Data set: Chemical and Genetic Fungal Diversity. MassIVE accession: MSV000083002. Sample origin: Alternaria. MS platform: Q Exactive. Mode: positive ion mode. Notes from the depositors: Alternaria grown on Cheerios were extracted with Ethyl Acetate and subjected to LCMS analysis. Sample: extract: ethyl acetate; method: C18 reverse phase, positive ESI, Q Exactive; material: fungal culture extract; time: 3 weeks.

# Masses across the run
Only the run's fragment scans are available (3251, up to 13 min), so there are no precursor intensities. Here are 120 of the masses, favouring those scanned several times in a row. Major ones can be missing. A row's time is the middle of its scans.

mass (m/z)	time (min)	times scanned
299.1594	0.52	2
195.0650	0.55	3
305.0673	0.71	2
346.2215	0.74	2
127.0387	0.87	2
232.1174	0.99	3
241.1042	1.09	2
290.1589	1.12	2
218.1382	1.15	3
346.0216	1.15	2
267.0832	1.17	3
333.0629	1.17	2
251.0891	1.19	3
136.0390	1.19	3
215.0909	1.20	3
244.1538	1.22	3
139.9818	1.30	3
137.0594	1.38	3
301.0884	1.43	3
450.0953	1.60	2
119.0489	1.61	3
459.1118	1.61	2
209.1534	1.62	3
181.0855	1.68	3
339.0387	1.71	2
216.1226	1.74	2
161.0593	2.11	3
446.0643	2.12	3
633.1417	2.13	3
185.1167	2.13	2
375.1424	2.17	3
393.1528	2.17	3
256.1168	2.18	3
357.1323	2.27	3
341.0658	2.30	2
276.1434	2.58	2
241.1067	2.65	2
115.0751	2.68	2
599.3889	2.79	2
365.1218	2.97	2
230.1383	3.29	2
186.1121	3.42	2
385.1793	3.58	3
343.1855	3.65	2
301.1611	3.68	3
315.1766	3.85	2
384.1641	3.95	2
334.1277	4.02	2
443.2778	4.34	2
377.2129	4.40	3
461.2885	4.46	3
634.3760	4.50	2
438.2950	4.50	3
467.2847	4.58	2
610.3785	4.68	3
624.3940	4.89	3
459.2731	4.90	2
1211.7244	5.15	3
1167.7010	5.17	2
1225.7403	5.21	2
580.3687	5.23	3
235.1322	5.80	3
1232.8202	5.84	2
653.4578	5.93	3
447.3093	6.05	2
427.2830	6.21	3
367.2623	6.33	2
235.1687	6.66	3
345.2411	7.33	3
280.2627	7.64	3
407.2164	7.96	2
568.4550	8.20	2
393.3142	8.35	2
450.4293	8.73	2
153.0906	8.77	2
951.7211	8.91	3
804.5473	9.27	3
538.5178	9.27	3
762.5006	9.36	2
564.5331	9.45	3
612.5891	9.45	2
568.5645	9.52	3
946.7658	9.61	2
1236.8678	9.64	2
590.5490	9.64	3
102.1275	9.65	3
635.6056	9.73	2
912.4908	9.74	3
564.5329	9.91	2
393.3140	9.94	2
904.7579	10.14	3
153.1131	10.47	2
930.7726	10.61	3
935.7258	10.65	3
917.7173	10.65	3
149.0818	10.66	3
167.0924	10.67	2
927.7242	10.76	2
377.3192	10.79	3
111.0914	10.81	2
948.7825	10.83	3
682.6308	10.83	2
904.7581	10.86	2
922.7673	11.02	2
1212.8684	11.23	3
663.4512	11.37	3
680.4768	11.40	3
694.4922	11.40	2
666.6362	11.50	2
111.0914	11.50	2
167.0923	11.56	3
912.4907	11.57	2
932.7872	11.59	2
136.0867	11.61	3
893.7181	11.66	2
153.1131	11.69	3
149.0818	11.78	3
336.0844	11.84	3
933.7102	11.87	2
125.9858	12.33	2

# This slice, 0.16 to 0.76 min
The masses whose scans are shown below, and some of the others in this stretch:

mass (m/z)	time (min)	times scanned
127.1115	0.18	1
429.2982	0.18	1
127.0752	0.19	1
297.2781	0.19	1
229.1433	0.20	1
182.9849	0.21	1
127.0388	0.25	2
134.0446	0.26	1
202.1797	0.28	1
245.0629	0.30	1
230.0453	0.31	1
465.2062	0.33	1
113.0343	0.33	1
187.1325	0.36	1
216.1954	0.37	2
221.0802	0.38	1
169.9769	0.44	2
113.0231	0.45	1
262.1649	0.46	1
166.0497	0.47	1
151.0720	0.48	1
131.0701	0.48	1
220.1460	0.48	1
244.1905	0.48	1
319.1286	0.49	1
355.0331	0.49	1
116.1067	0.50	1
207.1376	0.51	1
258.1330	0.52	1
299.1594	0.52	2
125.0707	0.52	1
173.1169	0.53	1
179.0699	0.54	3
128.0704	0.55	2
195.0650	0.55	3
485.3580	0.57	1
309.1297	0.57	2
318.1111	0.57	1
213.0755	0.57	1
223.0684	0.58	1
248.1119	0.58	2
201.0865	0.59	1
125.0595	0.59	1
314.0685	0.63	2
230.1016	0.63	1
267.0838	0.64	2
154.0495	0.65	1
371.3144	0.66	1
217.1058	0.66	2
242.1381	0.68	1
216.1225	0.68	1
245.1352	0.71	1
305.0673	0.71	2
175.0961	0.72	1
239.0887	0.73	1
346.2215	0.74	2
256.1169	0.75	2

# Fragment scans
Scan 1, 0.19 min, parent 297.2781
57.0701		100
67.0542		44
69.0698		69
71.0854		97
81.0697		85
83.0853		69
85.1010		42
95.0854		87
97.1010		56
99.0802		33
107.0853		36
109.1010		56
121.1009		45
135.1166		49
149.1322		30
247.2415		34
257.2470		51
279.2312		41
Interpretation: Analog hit: FA 18:1 | [M+H]+ | delta +14.0157 | +CH2. That gives C19H36O2 ([M+H]+). Likely change: one more CH2 (methylated form or homolog).
Peak formulas, by exact mass: m/z 57.0701 C4H9+; m/z 67.0542 C5H7+; m/z 69.0698 C5H9+; m/z 71.0854 C5H11+; m/z 81.0697 C6H9+; m/z 83.0853 C6H11+; m/z 85.1010 C6H13+; m/z 95.0854 C7H11+; m/z 97.1010 C7H13+; m/z 99.0802 C6H11O+; m/z 107.0853 C8H11+; m/z 109.1010 C8H13+; m/z 121.1009 C9H13+; m/z 135.1166 C10H15+; m/z 149.1322 C11H17+; m/z 247.2415 C18H31+

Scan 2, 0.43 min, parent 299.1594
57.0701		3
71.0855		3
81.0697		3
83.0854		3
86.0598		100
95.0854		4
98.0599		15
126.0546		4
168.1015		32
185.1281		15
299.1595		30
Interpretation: Ion formula probably C14H23N2O5+. Estimated probability 0.71.
Peak formulas, by exact mass: m/z 86.0598 C4H8NO+; m/z 98.0599 C5H8NO+; m/z 168.1015 C9H14NO2+; m/z 185.1281 C9H17N2O2+; m/z 299.1595 precursor

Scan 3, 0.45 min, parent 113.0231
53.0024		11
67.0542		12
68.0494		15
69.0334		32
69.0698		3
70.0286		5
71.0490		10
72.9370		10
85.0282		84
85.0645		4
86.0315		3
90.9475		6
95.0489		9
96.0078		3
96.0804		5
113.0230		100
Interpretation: Likely formula C5H4O3 ([M+H]+, ion C5H5O3+). Estimated probability 0.71.
Peak formulas, by exact mass: m/z 53.0024 C3HO+ (loss of C2H4O2); m/z 69.0334 C4H5O+ (loss of CO2); m/z 85.0282 C4H5O2+ (loss of CO); m/z 113.0230 precursor
Possible structures for C5H4O3 [M+H]+ (probability): Citraconic anhydride, CC1=CC(=O)OC1=O: 0.04; 2,7-dioxabicyclo[4.1.0]hept-4-en-3-one, O=C1C=CC2OC2O1: 0.04; 5-hydroxyfuran-2-carbaldehyde, O=Cc1ccc(O)o1: 0.03; not listed: 0.89

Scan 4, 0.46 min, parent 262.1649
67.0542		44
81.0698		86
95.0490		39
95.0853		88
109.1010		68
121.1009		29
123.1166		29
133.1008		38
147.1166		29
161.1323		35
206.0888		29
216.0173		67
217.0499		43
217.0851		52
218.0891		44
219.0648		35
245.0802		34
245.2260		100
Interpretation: Ion formula probably C12H24NO5+. A better scan would help confirm this. Estimated probability 0.70.
Peak formulas, by exact mass: m/z 67.0542 C5H7+; m/z 81.0698 C6H9+; m/z 95.0490 C6H7O+; m/z 95.0853 C7H11+; m/z 109.1010 C8H13+; m/z 121.1009 C9H13+; m/z 123.1166 C9H15+; m/z 133.1008 C10H13+; m/z 147.1166 C11H15+

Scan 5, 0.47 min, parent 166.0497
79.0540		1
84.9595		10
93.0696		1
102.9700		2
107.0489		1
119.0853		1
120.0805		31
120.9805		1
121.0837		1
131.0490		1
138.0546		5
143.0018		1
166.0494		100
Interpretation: Ion formula probably C8H8NO3+. A better scan would help confirm this.

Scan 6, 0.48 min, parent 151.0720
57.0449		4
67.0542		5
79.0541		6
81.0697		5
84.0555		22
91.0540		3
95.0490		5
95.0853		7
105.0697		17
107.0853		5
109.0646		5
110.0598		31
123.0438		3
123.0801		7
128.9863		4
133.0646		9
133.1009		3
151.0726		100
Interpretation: Low-mass fragments fit 110.0598 C6H8NO+, 109.0646 C7H9O+, 95.0853 C7H11+, 95.0490 C6H7O+, 84.0555 C3H6N3+, 81.0697 C6H9+, 79.0541 C6H7+, 67.0542 C5H7+, 57.0449 C2H5N2+.

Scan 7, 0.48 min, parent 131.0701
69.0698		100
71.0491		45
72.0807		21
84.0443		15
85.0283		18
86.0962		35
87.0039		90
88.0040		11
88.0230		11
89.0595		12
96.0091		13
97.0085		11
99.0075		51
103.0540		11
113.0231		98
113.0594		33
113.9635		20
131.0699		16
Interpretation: Losses from the precursor: H2O to 113.0594, C2H2O to 89.0595, C2H6O to 85.0283, C2H4O2 to 71.0491. Low-mass fragments fit 113.0594 C6H9O2+, 89.0595 C4H9O2+, 85.0283 C4H5O2+, 84.0443 C4H6NO+, 71.0491 C4H7O+, 69.0698 C5H9+.

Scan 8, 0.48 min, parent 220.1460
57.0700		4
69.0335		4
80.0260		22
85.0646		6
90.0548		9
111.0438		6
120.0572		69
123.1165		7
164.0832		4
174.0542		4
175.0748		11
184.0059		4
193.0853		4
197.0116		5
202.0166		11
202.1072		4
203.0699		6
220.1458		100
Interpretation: Likely formula C11H22ClNO ([M+H]+, ion C11H23ClNO+). Estimated probability 0.74.
Peak formulas, by exact mass: m/z 57.0700 C4H9+; m/z 69.0335 C4H5O+; m/z 80.0260 C2H7ClN+; m/z 85.0646 C5H9O+; m/z 120.0572 C5H11ClN+; m/z 123.1165 C9H15+; m/z 164.0832 C7H15ClNO+ (loss of C4H8); m/z 220.1458 precursor
Possible structures for C11H22ClNO [M+H]+ (probability): CC1(C)CC(O)CC(C)(C)N1CCCl (in silico): 0.13; not listed: 0.87

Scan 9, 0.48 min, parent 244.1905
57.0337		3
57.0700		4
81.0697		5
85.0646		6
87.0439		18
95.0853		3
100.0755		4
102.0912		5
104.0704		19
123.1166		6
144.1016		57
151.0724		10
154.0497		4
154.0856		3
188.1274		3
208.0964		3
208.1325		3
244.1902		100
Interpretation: Likely formula C13H25NO3 ([M+H]+, ion C13H26NO3+). Estimated probability 0.83.
Peak formulas, by exact mass: m/z 57.0337 C3H5O+; m/z 57.0700 C4H9+; m/z 81.0697 C6H9+; m/z 85.0646 C5H9O+; m/z 87.0439 C4H7O2+; m/z 95.0853 C7H11+; m/z 100.0755 C5H10NO+; m/z 102.0912 C5H12NO+; m/z 104.0704 C4H10NO2+; m/z 123.1166 C9H15+; m/z 144.1016 C7H14NO2+; m/z 188.1274 C9H18NO3+ (loss of C4H8); m/z 244.1902 precursor
Possible structures for C13H25NO3 [M+H]+ (probability): CC(=O)OCCN1C(C)(C)CC(O)CC1(C)C (in silico): 0.09; CC1(C)CC(O)CC(C)(C)N1CCCC(=O)O: 0.03; not listed: 0.88

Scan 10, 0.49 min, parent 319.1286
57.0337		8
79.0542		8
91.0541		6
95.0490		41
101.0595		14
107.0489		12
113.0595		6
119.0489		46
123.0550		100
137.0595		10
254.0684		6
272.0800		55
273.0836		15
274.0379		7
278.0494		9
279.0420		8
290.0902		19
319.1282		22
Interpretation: Low-mass fragments fit 137.0595 C8H9O2+, 123.0550 C6H7N2O+, 113.0595 C6H9O2+, 107.0489 C7H7O+, 101.0595 C5H9O2+, 95.0490 C6H7O+, 91.0541 C7H7+, 79.0542 C6H7+, 57.0337 C3H5O+.

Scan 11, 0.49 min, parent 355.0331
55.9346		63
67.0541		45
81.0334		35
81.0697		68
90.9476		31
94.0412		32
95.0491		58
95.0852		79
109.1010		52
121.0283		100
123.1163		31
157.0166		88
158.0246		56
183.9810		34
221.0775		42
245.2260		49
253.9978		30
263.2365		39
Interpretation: Low-mass fragments fit 123.1163 C9H15+, 109.1010 C8H13+, 95.0852 C7H11+, 95.0491 C6H7O+, 81.0697 C6H9+, 81.0334 C5H5O+, 67.0541 C5H7+.

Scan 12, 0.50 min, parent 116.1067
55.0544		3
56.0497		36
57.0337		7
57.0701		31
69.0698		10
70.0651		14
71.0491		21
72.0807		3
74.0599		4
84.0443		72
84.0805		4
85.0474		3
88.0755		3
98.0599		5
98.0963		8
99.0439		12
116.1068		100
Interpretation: Ion formula C6H14NO+; adduct and structure open. Possibly formed in the source. Estimated probability 1.00.
Peak formulas, by exact mass: m/z 56.0497 C3H6N+ (loss of C3H8O); m/z 57.0337 C3H5O+ (loss of C3H9N); m/z 57.0701 C4H9+ (loss of C2H5NO); m/z 69.0698 C5H9+ (loss of CH5NO); m/z 70.0651 C4H8N+ (loss of C2H6O); m/z 71.0491 C4H7O+ (loss of C2H7N); m/z 72.0807 C4H10N+ (loss of C2H4O); m/z 74.0599 C3H8NO+ (loss of C3H6); m/z 84.0805 C5H10N+ (loss of CH4O); m/z 98.0963 C6H12N+ (loss of H2O); m/z 116.1068 precursor

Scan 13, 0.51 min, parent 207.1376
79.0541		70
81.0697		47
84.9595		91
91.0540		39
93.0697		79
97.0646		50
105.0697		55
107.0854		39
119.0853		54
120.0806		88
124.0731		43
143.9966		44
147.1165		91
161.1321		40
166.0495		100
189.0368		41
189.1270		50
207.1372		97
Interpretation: Losses from the precursor: H2O to 189.1270, CH2O2 to 161.1321, C2H4O2 to 147.1165. Low-mass fragments fit 161.1321 C12H17+, 147.1165 C11H15+, 119.0853 C9H11+, 107.0854 C8H11+, 105.0697 C8H9+, 97.0646 C6H9O+, 93.0697 C7H9+, 91.0540 C7H7+, 81.0697 C6H9+, 79.0541 C6H7+. Commonly read as 91.0540 (benzyl or tropylium), though other structures fit.

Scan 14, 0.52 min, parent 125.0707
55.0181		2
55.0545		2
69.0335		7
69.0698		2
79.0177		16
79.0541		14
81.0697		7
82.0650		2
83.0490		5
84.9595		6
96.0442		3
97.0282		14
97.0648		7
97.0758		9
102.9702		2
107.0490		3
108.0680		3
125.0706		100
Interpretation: Likely formula C6H8N2O ([M+H]+, ion C6H9N2O+). Estimated probability 0.81.
Peak formulas, by exact mass: m/z 55.0181 C3H3O+ (loss of C3H6N2); m/z 55.0545 C4H7+ (loss of C2H2N2O); m/z 69.0335 C4H5O+ (loss of C2H4N2); m/z 69.0698 C5H9+ (loss of CN2O); m/z 79.0177 C5H3O+ (loss of CH6N2); m/z 82.0650 C5H8N+ (loss of HNCO); m/z 83.0490 C5H7O+ (loss of CH2N2); m/z 96.0442 C5H6NO+ (loss of CH3N); m/z 97.0758 C5H9N2+ (loss of CO); m/z 108.0680 C6H8N2+•; m/z 125.0706 precursor

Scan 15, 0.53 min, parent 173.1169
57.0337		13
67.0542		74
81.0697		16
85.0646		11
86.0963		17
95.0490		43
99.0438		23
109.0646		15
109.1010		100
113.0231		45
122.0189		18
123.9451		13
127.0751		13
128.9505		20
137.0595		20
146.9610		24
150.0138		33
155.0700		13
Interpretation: Losses from the precursor: C2H6O to 127.0751, CH2O2 + H2O to 109.1010. Low-mass fragments fit 127.0751 C7H11O2+, 109.1010 C8H13+, 99.0438 C5H7O2+, 85.0646 C5H9O+, 81.0697 C6H9+, 67.0542 C5H7+, 57.0337 C3H5O+.

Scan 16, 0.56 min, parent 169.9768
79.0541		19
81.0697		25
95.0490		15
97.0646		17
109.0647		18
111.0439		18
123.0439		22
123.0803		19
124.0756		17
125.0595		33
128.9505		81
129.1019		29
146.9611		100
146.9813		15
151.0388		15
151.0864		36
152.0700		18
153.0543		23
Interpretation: Likely iron adduct ion: FeC4H6N2O2+. A better scan would help confirm this. Estimated probability 0.93.

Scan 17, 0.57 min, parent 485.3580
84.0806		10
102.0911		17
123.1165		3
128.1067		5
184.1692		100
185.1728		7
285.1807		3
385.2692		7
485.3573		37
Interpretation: Ion formula probably C26H49N2O6+. Estimated probability 0.50.
Peak formulas, by exact mass: m/z 84.0806 C5H10N+; m/z 102.0911 C5H12NO+; m/z 128.1067 C7H14NO+; m/z 184.1692 C11H22NO+; m/z 385.2692 C20H37N2O5+; m/z 485.3573 precursor
Possible structures for C26H48N2O6 [M+H]+ (probability): CC1(C)CC(O)CC(C)(C)N1CCOC(=O)CCC(=O)OCCN1C(C)(C)CC(O)CC1(C)C (in silico): 0.16; not listed: 0.84

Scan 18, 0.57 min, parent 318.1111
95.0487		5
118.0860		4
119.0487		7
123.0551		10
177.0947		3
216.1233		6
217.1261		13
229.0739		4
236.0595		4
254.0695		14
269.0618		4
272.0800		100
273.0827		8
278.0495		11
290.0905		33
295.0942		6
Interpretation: Low-mass fragments fit 123.0551 C6H7N2O+, 95.0487 C6H7O+.

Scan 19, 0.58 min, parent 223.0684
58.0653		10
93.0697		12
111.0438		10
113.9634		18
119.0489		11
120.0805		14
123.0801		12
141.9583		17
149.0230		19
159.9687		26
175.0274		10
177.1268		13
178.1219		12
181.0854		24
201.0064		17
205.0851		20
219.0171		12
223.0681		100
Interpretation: Ion formula C8H12N2NaO4+; adduct and structure open. Another ion of the same compound would help confirm this.

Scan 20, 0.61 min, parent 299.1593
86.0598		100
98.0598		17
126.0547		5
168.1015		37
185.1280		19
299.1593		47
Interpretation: Ion formula probably C14H23N2O5+. Estimated probability 0.71.
Peak formulas, by exact mass: m/z 86.0598 C4H8NO+; m/z 98.0598 C5H8NO+; m/z 126.0547 C6H8NO2+; m/z 168.1015 C9H14NO2+; m/z 185.1280 C9H17N2O2+; m/z 299.1593 precursor

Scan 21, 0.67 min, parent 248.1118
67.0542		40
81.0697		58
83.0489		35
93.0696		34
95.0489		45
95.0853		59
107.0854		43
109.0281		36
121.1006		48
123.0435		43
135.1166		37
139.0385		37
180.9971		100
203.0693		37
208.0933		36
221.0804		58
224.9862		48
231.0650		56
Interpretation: Likely formula C10H14O6 ([M+NH4]+, ion C10H18NO6+). A better scan would help confirm this. Estimated probability 0.81.
Peak formulas, by exact mass: m/z 67.0542 C5H7+; m/z 81.0697 C6H9+; m/z 83.0489 C5H7O+; m/z 93.0696 C7H9+; m/z 95.0489 C6H7O+; m/z 95.0853 C7H11+; m/z 107.0854 C8H11+; m/z 109.0281 C6H5O2+; m/z 121.1006 C9H13+; m/z 123.0435 C7H7O2+; m/z 139.0385 C7H7O3+

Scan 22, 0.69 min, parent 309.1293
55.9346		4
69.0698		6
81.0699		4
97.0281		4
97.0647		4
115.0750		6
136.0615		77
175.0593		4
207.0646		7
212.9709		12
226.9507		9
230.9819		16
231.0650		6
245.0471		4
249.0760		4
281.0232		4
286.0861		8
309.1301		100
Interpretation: Likely formula C12H16N6O4 ([M+H]+, ion C12H17N6O4+). A better scan would help confirm this. Estimated probability 0.70.
Peak formulas, by exact mass: m/z 69.0698 C5H9+; m/z 81.0699 C6H9+; m/z 97.0281 C5H5O2+; m/z 97.0647 C6H9O+; m/z 115.0750 C6H11O2+; m/z 136.0615 C5H6N5+; m/z 309.1301 precursor
Possible structures for C12H16N6O4 [M+H]+ (probability): NECA, CCNC(=O)C1OC(n2cnc3c(N)ncnc32)C(O)C1O: 0.22; not listed: 0.78

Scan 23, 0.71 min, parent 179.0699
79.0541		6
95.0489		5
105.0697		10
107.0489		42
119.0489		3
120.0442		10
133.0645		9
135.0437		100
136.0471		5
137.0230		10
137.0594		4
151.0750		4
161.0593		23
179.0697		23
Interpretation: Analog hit: Vanylglycol | COc1cc(C(O)CO)ccc1O | [M+H-H2O]+ | delta +12.0000 | +C. Ion formula C10H11O3+. The scaffold is a hypothesis.
Peak formulas, by exact mass: m/z 79.0541 C6H7+; m/z 95.0489 C6H7O+ (loss of C4H4O2); m/z 107.0489 C7H7O+ (loss of C3H4O2); m/z 119.0489 C8H7O+ (loss of C2H4O2); m/z 133.0645 C9H9O+ (loss of CH2O2); m/z 135.0437 C8H7O2+ (loss of C2H4O); m/z 137.0594 C8H9O2+ (loss of C2H2O); m/z 161.0593 C10H9O2+ (loss of H2O); m/z 179.0697 precursor

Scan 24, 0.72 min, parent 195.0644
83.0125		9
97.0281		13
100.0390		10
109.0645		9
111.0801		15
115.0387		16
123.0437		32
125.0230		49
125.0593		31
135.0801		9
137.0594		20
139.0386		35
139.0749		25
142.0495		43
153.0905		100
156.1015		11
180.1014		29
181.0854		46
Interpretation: Likely formula C10H10O4 ([M+H]+, ion C10H11O4+). Estimated probability 0.80.
Peak formulas, by exact mass: m/z 83.0125 C4H3O2+; m/z 97.0281 C5H5O2+ (loss of C5H6O2); m/z 109.0645 C7H9O+ (loss of C3H2O3); m/z 111.0801 C7H11O+ (loss of C3O3); m/z 115.0387 C5H7O3+ (loss of C5H4O); m/z 123.0437 C7H7O2+ (loss of C3H4O2); m/z 125.0230 C6H5O3+ (loss of C4H6O); m/z 125.0593 C7H9O2+ (loss of C3H2O2); m/z 137.0594 C8H9O2+ (loss of C2H2O2); m/z 139.0386 C7H7O3+ (loss of C3H4O); m/z 139.0749 C8H11O2+ (loss of C2O2)

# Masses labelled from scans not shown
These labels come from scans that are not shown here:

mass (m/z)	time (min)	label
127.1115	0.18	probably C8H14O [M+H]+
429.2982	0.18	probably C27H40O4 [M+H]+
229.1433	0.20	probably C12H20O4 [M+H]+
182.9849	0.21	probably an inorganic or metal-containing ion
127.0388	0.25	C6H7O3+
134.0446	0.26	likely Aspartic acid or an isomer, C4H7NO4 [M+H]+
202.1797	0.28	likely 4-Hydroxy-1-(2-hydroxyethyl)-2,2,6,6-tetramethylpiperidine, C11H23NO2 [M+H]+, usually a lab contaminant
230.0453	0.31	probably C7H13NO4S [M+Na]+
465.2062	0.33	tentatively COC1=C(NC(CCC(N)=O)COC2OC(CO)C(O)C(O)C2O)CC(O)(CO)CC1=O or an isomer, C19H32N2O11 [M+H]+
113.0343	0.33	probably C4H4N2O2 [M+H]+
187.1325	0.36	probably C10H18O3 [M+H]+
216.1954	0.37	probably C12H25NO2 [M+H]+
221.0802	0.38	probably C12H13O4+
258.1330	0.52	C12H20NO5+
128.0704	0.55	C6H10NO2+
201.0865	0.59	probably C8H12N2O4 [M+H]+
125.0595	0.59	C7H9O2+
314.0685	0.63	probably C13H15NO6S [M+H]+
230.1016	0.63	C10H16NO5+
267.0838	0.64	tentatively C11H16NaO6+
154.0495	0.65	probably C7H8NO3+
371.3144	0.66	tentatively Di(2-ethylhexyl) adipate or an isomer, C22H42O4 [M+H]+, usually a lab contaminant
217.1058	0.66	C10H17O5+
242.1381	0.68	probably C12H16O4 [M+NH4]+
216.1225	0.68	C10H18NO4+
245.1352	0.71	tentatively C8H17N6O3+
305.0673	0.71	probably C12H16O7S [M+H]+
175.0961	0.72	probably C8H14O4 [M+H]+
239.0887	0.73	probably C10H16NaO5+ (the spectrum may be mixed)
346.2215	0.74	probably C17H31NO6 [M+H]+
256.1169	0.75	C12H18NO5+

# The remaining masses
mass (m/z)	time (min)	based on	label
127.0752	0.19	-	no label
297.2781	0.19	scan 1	probably C19H36O2 [M+H]+
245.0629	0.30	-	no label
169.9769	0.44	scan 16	probably an iron adduct ion
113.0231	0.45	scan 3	probably C5H4O3 [M+H]+
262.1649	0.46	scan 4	tentatively C12H24NO5+
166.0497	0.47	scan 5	tentatively C8H8NO3+
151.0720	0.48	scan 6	no label
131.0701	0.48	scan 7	no label
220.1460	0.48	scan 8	probably C11H22ClNO [M+H]+
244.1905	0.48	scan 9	probably C13H25NO3 [M+H]+
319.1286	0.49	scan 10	no label
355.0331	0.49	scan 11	no label
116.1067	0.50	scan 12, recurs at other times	C6H14NO+ (perhaps background, or a peak's tail)
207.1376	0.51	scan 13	no label
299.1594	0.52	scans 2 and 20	tentatively C14H23N2O5+
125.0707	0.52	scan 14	probably C6H8N2O [M+H]+
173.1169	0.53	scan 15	no label
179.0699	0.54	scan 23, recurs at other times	C10H11O3+ (perhaps background, or a peak's tail)
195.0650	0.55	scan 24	probably C10H10O4 [M+H]+
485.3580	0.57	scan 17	tentatively C26H49N2O6+
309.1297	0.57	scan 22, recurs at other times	probably C12H16N6O4 [M+H]+ (perhaps background, or a peak's tail)
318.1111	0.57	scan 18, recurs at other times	no label (perhaps background, or a peak's tail)
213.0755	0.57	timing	probably [M+H-H2O]+ of the molecule that gives 248.1119 (C10H14O6)
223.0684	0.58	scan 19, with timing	probably [M+Na]+ of the molecule that gives 201.0865 (C8H12N2O4)
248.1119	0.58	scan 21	probably C10H14O6 [M+NH4]+

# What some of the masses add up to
- At 0.58 min, 2 masses probably come from one molecule, C10H14O6: 248.1119 [M+NH4]+ and 213.0755 [M+H-H2O]+.
- At 0.59 min, 2 masses probably come from one molecule, C8H12N2O4: 201.0865 [M+H]+ and 223.0684 [M+Na]+.